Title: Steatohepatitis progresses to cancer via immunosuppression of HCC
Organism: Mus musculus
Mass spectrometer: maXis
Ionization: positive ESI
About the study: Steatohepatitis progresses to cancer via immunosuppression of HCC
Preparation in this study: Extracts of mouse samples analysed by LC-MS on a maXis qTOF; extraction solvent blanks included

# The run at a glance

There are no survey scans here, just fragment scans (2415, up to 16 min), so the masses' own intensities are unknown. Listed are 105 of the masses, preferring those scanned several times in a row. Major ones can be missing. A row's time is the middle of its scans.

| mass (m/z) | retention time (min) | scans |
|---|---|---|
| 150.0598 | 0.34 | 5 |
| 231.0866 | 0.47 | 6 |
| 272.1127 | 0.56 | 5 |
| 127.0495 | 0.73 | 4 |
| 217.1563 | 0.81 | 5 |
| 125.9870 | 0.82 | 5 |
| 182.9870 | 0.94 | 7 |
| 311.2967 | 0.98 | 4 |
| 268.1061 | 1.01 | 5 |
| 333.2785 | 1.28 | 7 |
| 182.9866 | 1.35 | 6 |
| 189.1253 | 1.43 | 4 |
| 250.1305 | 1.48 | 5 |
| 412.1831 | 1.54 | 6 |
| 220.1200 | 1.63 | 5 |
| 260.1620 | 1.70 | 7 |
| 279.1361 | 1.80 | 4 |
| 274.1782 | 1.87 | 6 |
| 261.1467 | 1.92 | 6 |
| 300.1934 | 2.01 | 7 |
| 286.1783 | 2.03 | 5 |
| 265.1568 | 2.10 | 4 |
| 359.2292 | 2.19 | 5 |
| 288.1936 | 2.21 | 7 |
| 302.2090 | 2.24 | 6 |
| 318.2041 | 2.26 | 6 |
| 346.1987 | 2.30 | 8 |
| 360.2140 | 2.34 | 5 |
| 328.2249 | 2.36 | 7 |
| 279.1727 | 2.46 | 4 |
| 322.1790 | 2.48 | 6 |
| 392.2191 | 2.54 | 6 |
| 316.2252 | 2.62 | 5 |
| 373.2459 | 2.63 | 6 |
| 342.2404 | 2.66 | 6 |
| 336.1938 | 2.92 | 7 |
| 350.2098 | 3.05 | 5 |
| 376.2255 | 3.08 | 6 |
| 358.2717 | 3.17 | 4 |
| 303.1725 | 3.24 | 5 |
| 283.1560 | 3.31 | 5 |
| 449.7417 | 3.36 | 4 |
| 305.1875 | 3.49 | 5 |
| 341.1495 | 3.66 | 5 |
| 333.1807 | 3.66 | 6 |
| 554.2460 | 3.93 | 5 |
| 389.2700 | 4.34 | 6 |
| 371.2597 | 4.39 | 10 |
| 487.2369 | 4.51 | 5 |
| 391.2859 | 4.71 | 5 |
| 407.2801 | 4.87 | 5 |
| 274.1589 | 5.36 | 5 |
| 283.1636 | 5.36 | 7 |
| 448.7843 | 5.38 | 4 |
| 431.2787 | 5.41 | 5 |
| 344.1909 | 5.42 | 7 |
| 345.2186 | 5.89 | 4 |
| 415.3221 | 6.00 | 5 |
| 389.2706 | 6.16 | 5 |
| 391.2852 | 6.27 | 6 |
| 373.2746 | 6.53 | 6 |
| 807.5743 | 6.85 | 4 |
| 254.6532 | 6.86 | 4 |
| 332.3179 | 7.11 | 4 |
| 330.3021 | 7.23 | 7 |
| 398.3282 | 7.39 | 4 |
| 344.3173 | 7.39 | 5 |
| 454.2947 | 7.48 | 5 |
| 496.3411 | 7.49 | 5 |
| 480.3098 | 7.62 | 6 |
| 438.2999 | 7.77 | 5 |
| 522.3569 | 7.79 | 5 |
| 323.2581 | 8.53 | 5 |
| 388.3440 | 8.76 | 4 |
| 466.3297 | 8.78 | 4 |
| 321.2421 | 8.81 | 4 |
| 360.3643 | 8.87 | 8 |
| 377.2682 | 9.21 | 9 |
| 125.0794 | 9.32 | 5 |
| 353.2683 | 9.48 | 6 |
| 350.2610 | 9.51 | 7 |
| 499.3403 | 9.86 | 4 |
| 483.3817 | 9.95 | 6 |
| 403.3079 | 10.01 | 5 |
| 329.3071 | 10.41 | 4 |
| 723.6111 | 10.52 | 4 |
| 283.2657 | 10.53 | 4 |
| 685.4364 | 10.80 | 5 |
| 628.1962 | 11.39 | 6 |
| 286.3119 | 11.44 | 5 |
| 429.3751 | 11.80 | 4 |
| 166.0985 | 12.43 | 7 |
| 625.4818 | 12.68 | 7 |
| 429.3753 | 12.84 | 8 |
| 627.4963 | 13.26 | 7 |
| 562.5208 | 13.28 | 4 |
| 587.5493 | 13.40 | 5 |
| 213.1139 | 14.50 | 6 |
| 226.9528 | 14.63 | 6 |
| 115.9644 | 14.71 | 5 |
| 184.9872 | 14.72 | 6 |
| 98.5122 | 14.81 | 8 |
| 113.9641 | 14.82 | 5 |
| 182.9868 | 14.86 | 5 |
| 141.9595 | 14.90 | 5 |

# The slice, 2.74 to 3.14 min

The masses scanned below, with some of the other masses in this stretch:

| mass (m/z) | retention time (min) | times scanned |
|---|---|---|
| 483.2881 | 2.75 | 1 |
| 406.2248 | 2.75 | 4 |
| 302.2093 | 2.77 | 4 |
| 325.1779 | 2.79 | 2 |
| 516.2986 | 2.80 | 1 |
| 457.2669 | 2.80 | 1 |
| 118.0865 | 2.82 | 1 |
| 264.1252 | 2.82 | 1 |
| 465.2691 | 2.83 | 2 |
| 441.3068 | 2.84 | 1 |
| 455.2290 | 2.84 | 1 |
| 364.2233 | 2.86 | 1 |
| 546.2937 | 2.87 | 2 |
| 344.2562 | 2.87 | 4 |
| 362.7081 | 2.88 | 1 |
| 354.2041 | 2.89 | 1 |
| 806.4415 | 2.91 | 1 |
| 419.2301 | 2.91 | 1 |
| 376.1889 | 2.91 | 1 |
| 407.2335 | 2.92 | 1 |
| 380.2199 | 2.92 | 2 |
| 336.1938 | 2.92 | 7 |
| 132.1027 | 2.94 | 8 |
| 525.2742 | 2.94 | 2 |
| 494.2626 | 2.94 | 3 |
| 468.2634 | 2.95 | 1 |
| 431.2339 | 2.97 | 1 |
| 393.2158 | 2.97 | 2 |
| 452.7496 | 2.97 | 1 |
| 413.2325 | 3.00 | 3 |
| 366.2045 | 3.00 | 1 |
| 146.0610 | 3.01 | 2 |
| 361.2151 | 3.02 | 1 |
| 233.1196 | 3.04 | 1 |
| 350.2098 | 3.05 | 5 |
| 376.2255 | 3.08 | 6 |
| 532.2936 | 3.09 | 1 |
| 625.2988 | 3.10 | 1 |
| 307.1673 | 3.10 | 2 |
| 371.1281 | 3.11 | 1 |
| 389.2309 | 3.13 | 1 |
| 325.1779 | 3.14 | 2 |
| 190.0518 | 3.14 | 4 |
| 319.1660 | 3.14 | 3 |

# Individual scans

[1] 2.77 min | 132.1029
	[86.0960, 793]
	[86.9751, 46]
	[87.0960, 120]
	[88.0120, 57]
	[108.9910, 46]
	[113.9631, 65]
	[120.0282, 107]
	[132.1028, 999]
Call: Ion C6H14NO2+, likely [M+H]+ of C6H13NO2; structure open. Class: Carboxylic acids and derivatives. This scan alone may not settle the call.
Peaks:
- 86.0960 = C5H12N+ loss of CH2O2
- 132.1028 = C6H14NO2+ (precursor)
Ranked candidates for C6H13NO2 [M+H]+:
- Leucine, CC(C)CC(N)C(=O)O 10%
- Isoleucine, CCC(C)C(N)C(=O)O 4%
- something else 86%

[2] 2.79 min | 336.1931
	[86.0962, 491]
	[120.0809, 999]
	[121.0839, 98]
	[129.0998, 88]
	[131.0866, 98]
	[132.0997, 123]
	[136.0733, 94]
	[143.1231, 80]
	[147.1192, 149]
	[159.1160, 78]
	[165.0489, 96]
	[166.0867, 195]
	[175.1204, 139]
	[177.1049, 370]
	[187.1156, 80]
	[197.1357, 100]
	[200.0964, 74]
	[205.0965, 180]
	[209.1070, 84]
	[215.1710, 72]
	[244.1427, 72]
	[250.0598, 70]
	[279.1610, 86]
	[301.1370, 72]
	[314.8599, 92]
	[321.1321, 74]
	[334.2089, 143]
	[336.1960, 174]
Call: Ion C17H26N3O4+, likely [M+H]+ of C17H25N3O4; structure open. This scan alone may not settle the call.
Peaks:
- 86.0962 = C5H12N+
- 120.0809 = C8H10N+
- 131.0866 = C10H11+
- 159.1160 = C12H15+
- 166.0867 = C9H12NO2+
- 205.0965 = C11H13N2O2+
- 209.1070 = C14H13N2+
- 244.1427 = C14H18N3O+ loss of C3H8O3
- 279.1610 = C16H23O4+ loss of CH3N3
Ranked candidates for C17H25N3O4 [M+H]+:
- Gly-Leu-Phe, CC(C)CC(NC(=O)CN)C(=O)NC(Cc1ccccc1)C(=O)O 16%
- Gly-Ile-Phe, CCC(C)C(NC(=O)CN)C(=O)NC(Cc1ccccc1)C(=O)O 6%
- Leu-Gly-Phe, CC(C)CC(N)C(=O)NCC(=O)NC(Cc1ccccc1)C(=O)O 5%
- Ile-Gly-Phe, CCC(C)C(N)C(=O)NCC(=O)NC(Cc1ccccc1)C(=O)O 3%
- something else 70%

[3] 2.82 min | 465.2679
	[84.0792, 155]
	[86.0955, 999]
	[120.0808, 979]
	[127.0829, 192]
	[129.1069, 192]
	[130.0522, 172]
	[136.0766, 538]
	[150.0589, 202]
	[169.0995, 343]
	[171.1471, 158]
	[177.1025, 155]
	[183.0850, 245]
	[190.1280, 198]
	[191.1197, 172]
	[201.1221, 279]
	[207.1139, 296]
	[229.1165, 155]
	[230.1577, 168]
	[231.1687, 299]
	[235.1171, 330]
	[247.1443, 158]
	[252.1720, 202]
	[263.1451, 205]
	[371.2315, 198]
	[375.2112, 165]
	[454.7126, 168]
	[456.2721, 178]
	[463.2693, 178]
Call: Ion C23H37N4O6+, likely [M+H]+ of C23H36N4O6; structure open. This scan alone may not settle the call.
Peaks:
- 84.0792 = C5H10N+
- 86.0955 = C5H12N+
- 120.0808 = C8H10N+
- 136.0766 = C8H10NO+
- 169.0995 = C13H13+
- 177.1025 = C10H13N2O+
- 183.0850 = C6H15O6+
- 191.1197 = C11H15N2O+
- 201.1221 = C9H17N2O3+
- 207.1139 = C11H15N2O2+
- 231.1687 = C11H23N2O3+
- 247.1443 = C14H19N2O2+

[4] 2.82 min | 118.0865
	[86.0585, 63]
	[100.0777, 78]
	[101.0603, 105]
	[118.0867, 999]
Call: Ion formula C5H12NO2+; adduct and structure open.
Peaks:
- 86.0585 = C4H8NO+ loss of CH4O
- 101.0603 = C5H9O2+ loss of NH3
- 118.0867 = C5H12NO2+ (precursor)

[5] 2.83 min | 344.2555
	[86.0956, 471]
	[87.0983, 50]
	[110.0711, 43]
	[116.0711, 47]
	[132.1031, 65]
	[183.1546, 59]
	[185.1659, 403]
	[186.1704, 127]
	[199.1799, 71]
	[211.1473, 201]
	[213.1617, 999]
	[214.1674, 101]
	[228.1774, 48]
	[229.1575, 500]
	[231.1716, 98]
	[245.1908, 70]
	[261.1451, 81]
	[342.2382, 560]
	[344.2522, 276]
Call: Ion C17H34N3O4+, likely [M+H]+ of C17H33N3O4; structure open.
Peaks:
- 86.0956 = C5H12N+
- 110.0711 = C5H8N3+
- 116.0711 = C5H10NO2+
- 132.1031 = C6H14NO2+
- 185.1659 = C10H21N2O+
- 199.1799 = C11H23N2O+
- 211.1473 = C16H19+
- 229.1575 = C16H21O+
- 344.2522 = C17H34N3O4+ (precursor)

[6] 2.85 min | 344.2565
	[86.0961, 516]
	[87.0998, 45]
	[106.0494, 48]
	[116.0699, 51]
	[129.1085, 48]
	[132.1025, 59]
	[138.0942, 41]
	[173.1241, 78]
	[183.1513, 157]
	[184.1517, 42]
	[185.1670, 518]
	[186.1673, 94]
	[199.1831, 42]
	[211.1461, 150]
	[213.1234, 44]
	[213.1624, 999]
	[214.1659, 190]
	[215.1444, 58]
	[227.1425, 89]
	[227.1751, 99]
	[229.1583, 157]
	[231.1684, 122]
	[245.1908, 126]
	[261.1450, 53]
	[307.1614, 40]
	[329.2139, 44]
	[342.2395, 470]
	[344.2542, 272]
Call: Ion C17H34N3O4+, likely [M+H]+ of C17H33N3O4; structure open.
Peaks:
- 86.0961 = C5H12N+
- 106.0494 = C3H8NO3+
- 116.0699 = C5H10NO2+
- 132.1025 = C6H14NO2+
- 213.1234 = C10H17N2O3+
- 213.1624 = C16H21+
- 215.1444 = C15H19O+
- 227.1751 = C12H23N2O2+
- 229.1583 = C16H21O+
- 231.1684 = C11H23N2O3+
- 344.2542 = C17H34N3O4+ (precursor)

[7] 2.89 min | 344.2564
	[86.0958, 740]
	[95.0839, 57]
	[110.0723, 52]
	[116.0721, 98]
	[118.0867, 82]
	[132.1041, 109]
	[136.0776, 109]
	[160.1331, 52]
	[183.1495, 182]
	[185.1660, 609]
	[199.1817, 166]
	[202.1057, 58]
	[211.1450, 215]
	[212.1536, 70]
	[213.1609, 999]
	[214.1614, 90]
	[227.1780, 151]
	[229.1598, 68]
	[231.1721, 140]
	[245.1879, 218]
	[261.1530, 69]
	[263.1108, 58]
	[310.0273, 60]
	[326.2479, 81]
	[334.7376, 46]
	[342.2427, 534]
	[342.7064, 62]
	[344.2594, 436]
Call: Ion C17H34N3O4+, likely [M+H]+ of C17H33N3O4; structure open.
Peaks:
- 86.0958 = C5H12N+
- 95.0839 = C7H11+
- 110.0723 = C5H8N3+
- 116.0721 = C5H10NO2+
- 118.0867 = C5H12NO2+
- 160.1331 = C8H18NO2+
- 183.1495 = C10H19N2O+
- 185.1660 = C10H21N2O+
- 199.1817 = C11H23N2O+
- 202.1057 = C9H16NO4+
- 211.1450 = C11H19N2O2+
- 213.1609 = C11H21N2O2+
- 229.1598 = C16H21O+

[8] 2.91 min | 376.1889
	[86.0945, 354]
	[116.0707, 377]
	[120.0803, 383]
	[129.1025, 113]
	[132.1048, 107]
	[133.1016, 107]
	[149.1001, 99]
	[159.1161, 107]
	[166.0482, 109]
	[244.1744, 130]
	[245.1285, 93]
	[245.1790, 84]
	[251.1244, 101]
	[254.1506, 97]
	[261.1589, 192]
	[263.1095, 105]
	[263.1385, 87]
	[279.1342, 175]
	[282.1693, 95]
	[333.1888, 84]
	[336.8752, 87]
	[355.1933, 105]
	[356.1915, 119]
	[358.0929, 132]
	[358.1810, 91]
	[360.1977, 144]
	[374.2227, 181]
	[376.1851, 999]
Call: Tentative composition C19H26N3O5+. This ion alone may not settle the call.
Peaks:
- 116.0707 = C5H10NO2+
- 120.0803 = C8H10N+
- 129.1025 = C6H13N2O+
- 133.1016 = C10H13+
- 159.1161 = C12H15+
- 166.0482 = C8H8NO3+
- 245.1285 = C14H17N2O2+
- 254.1506 = C12H20N3O3+
- 261.1589 = C15H21N2O2+
- 263.1385 = C14H19N2O3+
- 279.1342 = C14H19N2O4+ loss of C5H7NO
- 282.1693 = C15H24NO4+ loss of C4H2N2O
- 376.1851 = C19H26N3O5+ (precursor)

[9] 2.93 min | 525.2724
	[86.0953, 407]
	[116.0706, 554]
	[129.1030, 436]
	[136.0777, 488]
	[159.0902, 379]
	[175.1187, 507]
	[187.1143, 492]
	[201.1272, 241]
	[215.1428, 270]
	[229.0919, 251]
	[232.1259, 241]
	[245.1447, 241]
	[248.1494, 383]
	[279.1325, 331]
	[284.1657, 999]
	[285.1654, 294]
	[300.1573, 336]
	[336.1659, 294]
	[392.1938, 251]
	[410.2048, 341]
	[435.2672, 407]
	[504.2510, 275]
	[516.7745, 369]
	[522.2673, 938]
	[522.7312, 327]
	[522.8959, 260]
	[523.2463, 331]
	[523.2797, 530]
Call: By mass alone: 116.0706 C5H10NO2+, 86.0953 C5H12N+. Formula: undetermined. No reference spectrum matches.

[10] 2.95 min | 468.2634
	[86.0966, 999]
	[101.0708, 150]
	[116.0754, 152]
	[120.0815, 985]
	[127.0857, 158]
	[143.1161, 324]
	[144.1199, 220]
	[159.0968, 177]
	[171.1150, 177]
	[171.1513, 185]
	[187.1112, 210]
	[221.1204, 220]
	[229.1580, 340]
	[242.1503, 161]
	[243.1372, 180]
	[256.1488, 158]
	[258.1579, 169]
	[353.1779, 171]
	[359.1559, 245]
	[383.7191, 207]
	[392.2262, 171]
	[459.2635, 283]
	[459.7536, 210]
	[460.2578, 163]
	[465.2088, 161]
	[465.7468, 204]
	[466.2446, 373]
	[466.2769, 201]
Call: By mass alone: 101.0708 C4H9N2O+, 86.0966 C5H12N+. Formula: undetermined. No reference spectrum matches.

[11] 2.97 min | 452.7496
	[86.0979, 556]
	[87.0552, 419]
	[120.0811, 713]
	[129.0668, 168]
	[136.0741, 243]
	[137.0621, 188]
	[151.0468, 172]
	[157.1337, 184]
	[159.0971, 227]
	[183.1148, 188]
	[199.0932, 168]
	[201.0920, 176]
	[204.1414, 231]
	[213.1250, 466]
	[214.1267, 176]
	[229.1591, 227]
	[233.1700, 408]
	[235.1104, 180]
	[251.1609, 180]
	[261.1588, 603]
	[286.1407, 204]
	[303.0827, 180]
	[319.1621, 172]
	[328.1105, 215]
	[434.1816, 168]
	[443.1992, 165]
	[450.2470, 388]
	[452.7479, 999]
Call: By mass alone: 120.0811 C8H10N+, 87.0552 C3H7N2O+, 86.0979 C5H12N+. Formula: undetermined. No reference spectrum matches.

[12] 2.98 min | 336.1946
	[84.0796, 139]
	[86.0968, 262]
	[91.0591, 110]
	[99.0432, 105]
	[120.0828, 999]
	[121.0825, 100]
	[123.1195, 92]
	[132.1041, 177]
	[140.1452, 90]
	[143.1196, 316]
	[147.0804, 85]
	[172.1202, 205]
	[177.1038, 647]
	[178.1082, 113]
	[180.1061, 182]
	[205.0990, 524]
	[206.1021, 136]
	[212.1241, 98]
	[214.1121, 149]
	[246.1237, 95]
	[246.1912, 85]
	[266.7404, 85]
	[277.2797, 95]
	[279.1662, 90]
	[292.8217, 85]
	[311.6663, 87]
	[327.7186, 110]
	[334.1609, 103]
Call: Ion formula C17H26N3O4+; adduct and structure open. This scan alone may not settle the call.

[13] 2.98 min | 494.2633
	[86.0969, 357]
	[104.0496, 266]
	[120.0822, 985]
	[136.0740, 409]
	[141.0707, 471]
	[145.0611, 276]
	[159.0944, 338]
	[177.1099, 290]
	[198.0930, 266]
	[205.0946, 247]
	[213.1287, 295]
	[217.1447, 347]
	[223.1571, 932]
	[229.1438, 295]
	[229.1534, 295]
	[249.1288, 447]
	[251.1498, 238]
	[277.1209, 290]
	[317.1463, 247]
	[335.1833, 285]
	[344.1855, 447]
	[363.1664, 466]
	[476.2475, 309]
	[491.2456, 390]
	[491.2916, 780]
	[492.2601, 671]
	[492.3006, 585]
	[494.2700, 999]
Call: By mass alone: 104.0496 C7H6N+, 86.0969 C5H12N+. Formula: undetermined. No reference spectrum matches.

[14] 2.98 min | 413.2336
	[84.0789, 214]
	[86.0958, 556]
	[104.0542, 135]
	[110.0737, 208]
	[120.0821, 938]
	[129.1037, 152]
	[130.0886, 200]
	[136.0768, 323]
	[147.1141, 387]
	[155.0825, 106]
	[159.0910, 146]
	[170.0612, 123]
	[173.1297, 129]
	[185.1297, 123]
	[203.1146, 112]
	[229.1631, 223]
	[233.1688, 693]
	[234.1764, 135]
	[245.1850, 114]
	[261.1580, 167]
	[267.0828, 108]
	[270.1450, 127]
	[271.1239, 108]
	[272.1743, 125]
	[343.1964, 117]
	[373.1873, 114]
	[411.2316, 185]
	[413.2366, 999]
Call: Mass differences fit C6H12O6 to 233.1688. By mass alone: 129.1037 C6H13N2O+, 86.0958 C5H12N+. Formula: undetermined. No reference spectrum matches.

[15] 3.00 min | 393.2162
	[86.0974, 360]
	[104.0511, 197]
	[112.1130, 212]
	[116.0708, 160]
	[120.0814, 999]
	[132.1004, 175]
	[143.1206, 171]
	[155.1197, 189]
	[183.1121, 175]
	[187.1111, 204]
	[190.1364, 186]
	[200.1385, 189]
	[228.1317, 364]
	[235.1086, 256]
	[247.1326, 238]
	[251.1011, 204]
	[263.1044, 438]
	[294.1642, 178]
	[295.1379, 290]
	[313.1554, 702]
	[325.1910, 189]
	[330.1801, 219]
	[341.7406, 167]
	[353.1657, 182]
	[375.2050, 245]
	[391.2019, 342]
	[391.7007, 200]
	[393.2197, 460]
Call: Ion C19H29N4O5+, likely [M+H]+ of C19H28N4O5; structure open. This scan alone may not settle the call.
Peaks:
- 86.0974 = C5H12N+
- 112.1130 = C7H14N+
- 116.0708 = C5H10NO2+
- 120.0814 = C8H10N+
- 183.1121 = C9H15N2O2+
- 187.1111 = C13H15O+
- 200.1385 = C9H18N3O2+
- 228.1317 = C10H18N3O3+
- 235.1086 = C12H15N2O3+
- 247.1326 = C15H19O3+
- 251.1011 = C12H15N2O4+
- 295.1379 = C13H19N4O4+ loss of C6H10O
- 313.1554 = C18H21N2O3+
- 330.1801 = C18H24N3O3+ loss of CH5NO2
- 375.2050 = C19H27N4O4+ loss of H2O

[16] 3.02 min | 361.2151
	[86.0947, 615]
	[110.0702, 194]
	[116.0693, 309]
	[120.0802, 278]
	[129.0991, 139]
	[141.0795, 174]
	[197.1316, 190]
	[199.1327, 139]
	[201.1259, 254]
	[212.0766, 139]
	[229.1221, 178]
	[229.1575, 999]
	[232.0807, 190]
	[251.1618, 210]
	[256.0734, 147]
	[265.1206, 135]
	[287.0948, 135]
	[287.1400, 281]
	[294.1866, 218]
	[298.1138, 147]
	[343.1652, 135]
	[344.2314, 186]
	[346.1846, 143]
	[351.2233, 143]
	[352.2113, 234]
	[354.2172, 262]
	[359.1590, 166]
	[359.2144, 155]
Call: By mass alone: 116.0693 C5H10NO2+, 86.0947 C5H12N+. Formula: undetermined. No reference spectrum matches.

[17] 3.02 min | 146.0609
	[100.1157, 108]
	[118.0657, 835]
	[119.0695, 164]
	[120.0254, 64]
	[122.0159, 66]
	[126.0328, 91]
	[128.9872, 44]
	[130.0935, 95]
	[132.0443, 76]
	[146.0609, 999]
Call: Tentative composition C9H8NO+.
Peaks:
- 118.0657 = C8H8N+ loss of CO
- 132.0443 = C8H6NO+ loss of CH2
- 146.0609 = C9H8NO+ (precursor)

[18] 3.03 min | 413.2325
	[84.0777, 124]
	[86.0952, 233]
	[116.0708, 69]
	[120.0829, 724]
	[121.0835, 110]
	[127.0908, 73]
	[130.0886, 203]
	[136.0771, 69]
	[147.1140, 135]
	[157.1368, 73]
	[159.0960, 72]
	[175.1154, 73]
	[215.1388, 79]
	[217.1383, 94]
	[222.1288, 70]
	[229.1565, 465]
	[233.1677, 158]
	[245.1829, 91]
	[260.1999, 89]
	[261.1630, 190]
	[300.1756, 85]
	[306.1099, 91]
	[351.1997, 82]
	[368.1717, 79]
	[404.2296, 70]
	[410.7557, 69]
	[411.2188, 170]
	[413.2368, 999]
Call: Mass differences fit C2H7N to 368.1717, C6H12O6 to 233.1677. By mass alone: 116.0708 C5H10NO2+, 86.0952 C5H12N+. Formula: undetermined. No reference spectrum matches.

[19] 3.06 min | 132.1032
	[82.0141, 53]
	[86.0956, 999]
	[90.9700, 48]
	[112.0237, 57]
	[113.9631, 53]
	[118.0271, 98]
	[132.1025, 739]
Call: Ion C6H14NO2+, likely [M+H]+ of C6H13NO2; structure open. Class: Carboxylic acids and derivatives.
Peaks:
- 86.0956 = C5H12N+ loss of CH2O2
- 132.1025 = C6H14NO2+ (precursor)
Ranked candidates for C6H13NO2 [M+H]+:
- Isoleucine, CCC(C)C(N)C(=O)O 19%
- Leucine, CC(C)CC(N)C(=O)O 3%
- something else 78%

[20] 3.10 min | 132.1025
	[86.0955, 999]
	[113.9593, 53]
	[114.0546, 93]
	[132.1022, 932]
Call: Ion C6H14NO2+, likely [M+H]+ of C6H13NO2; structure open. Class: Carboxylic acids and derivatives.
Peaks:
- 86.0955 = C5H12N+ loss of CH2O2
- 132.1022 = C6H14NO2+ (precursor)
Ranked candidates for C6H13NO2 [M+H]+:
- Leucine, CC(C)CC(N)C(=O)O 46%
- Isoleucine, CCC(C)C(N)C(=O)O 10%
- something else 44%

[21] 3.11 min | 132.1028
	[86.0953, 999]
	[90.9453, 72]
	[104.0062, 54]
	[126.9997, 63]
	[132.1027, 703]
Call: Ion C6H14NO2+, likely [M+H]+ of C6H13NO2; structure open. Class: Carboxylic acids and derivatives.
Peaks:
- 86.0953 = C5H12N+ loss of CH2O2
- 132.1027 = C6H14NO2+ (precursor)

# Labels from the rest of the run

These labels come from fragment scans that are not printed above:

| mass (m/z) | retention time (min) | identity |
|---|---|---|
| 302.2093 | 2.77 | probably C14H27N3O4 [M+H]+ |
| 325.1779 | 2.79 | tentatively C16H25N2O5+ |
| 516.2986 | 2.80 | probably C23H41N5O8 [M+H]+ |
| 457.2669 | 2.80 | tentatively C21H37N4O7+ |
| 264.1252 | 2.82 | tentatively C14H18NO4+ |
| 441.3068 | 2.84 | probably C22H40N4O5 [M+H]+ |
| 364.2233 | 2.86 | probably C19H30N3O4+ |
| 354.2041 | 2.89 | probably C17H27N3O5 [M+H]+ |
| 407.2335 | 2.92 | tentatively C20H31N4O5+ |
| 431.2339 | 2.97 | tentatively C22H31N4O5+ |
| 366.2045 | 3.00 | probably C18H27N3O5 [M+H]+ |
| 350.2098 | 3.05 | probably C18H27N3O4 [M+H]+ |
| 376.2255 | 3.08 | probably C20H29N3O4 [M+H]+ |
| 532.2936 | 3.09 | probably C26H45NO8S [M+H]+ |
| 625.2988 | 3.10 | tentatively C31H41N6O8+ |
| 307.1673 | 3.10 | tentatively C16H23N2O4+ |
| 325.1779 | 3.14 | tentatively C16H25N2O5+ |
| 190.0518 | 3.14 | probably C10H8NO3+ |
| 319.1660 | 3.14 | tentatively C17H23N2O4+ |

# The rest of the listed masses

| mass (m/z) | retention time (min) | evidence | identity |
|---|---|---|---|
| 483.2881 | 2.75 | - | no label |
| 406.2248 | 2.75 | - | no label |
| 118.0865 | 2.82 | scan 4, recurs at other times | C5H12NO2+ (perhaps background, or a peak's tail) |
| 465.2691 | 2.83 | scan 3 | probably C23H36N4O6 [M+H]+ |
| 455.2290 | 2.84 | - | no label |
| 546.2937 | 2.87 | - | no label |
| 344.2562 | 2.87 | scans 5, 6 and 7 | probably C17H33N3O4 [M+H]+ |
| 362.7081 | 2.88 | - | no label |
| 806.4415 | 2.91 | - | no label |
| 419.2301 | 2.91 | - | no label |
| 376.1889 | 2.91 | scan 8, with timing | tentatively C19H26N3O5+, though it may just be [M+Na]+ of the molecule that gives 354.2041 (C17H27N3O5) |
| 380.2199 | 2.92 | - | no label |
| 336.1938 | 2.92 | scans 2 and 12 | probably C17H25N3O4 [M+H]+ |
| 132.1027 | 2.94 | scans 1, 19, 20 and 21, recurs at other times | probably C6H13NO2 [M+H]+ (perhaps background, or a peak's tail) |
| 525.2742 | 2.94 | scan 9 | no label |
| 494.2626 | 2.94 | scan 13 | no label |
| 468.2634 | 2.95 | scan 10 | no label |
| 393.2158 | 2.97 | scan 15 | probably C19H28N4O5 [M+H]+ |
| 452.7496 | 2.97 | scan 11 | no label |
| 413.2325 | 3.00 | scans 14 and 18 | no label |
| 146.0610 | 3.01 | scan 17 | tentatively C9H8NO+ |
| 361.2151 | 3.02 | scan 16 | no label |
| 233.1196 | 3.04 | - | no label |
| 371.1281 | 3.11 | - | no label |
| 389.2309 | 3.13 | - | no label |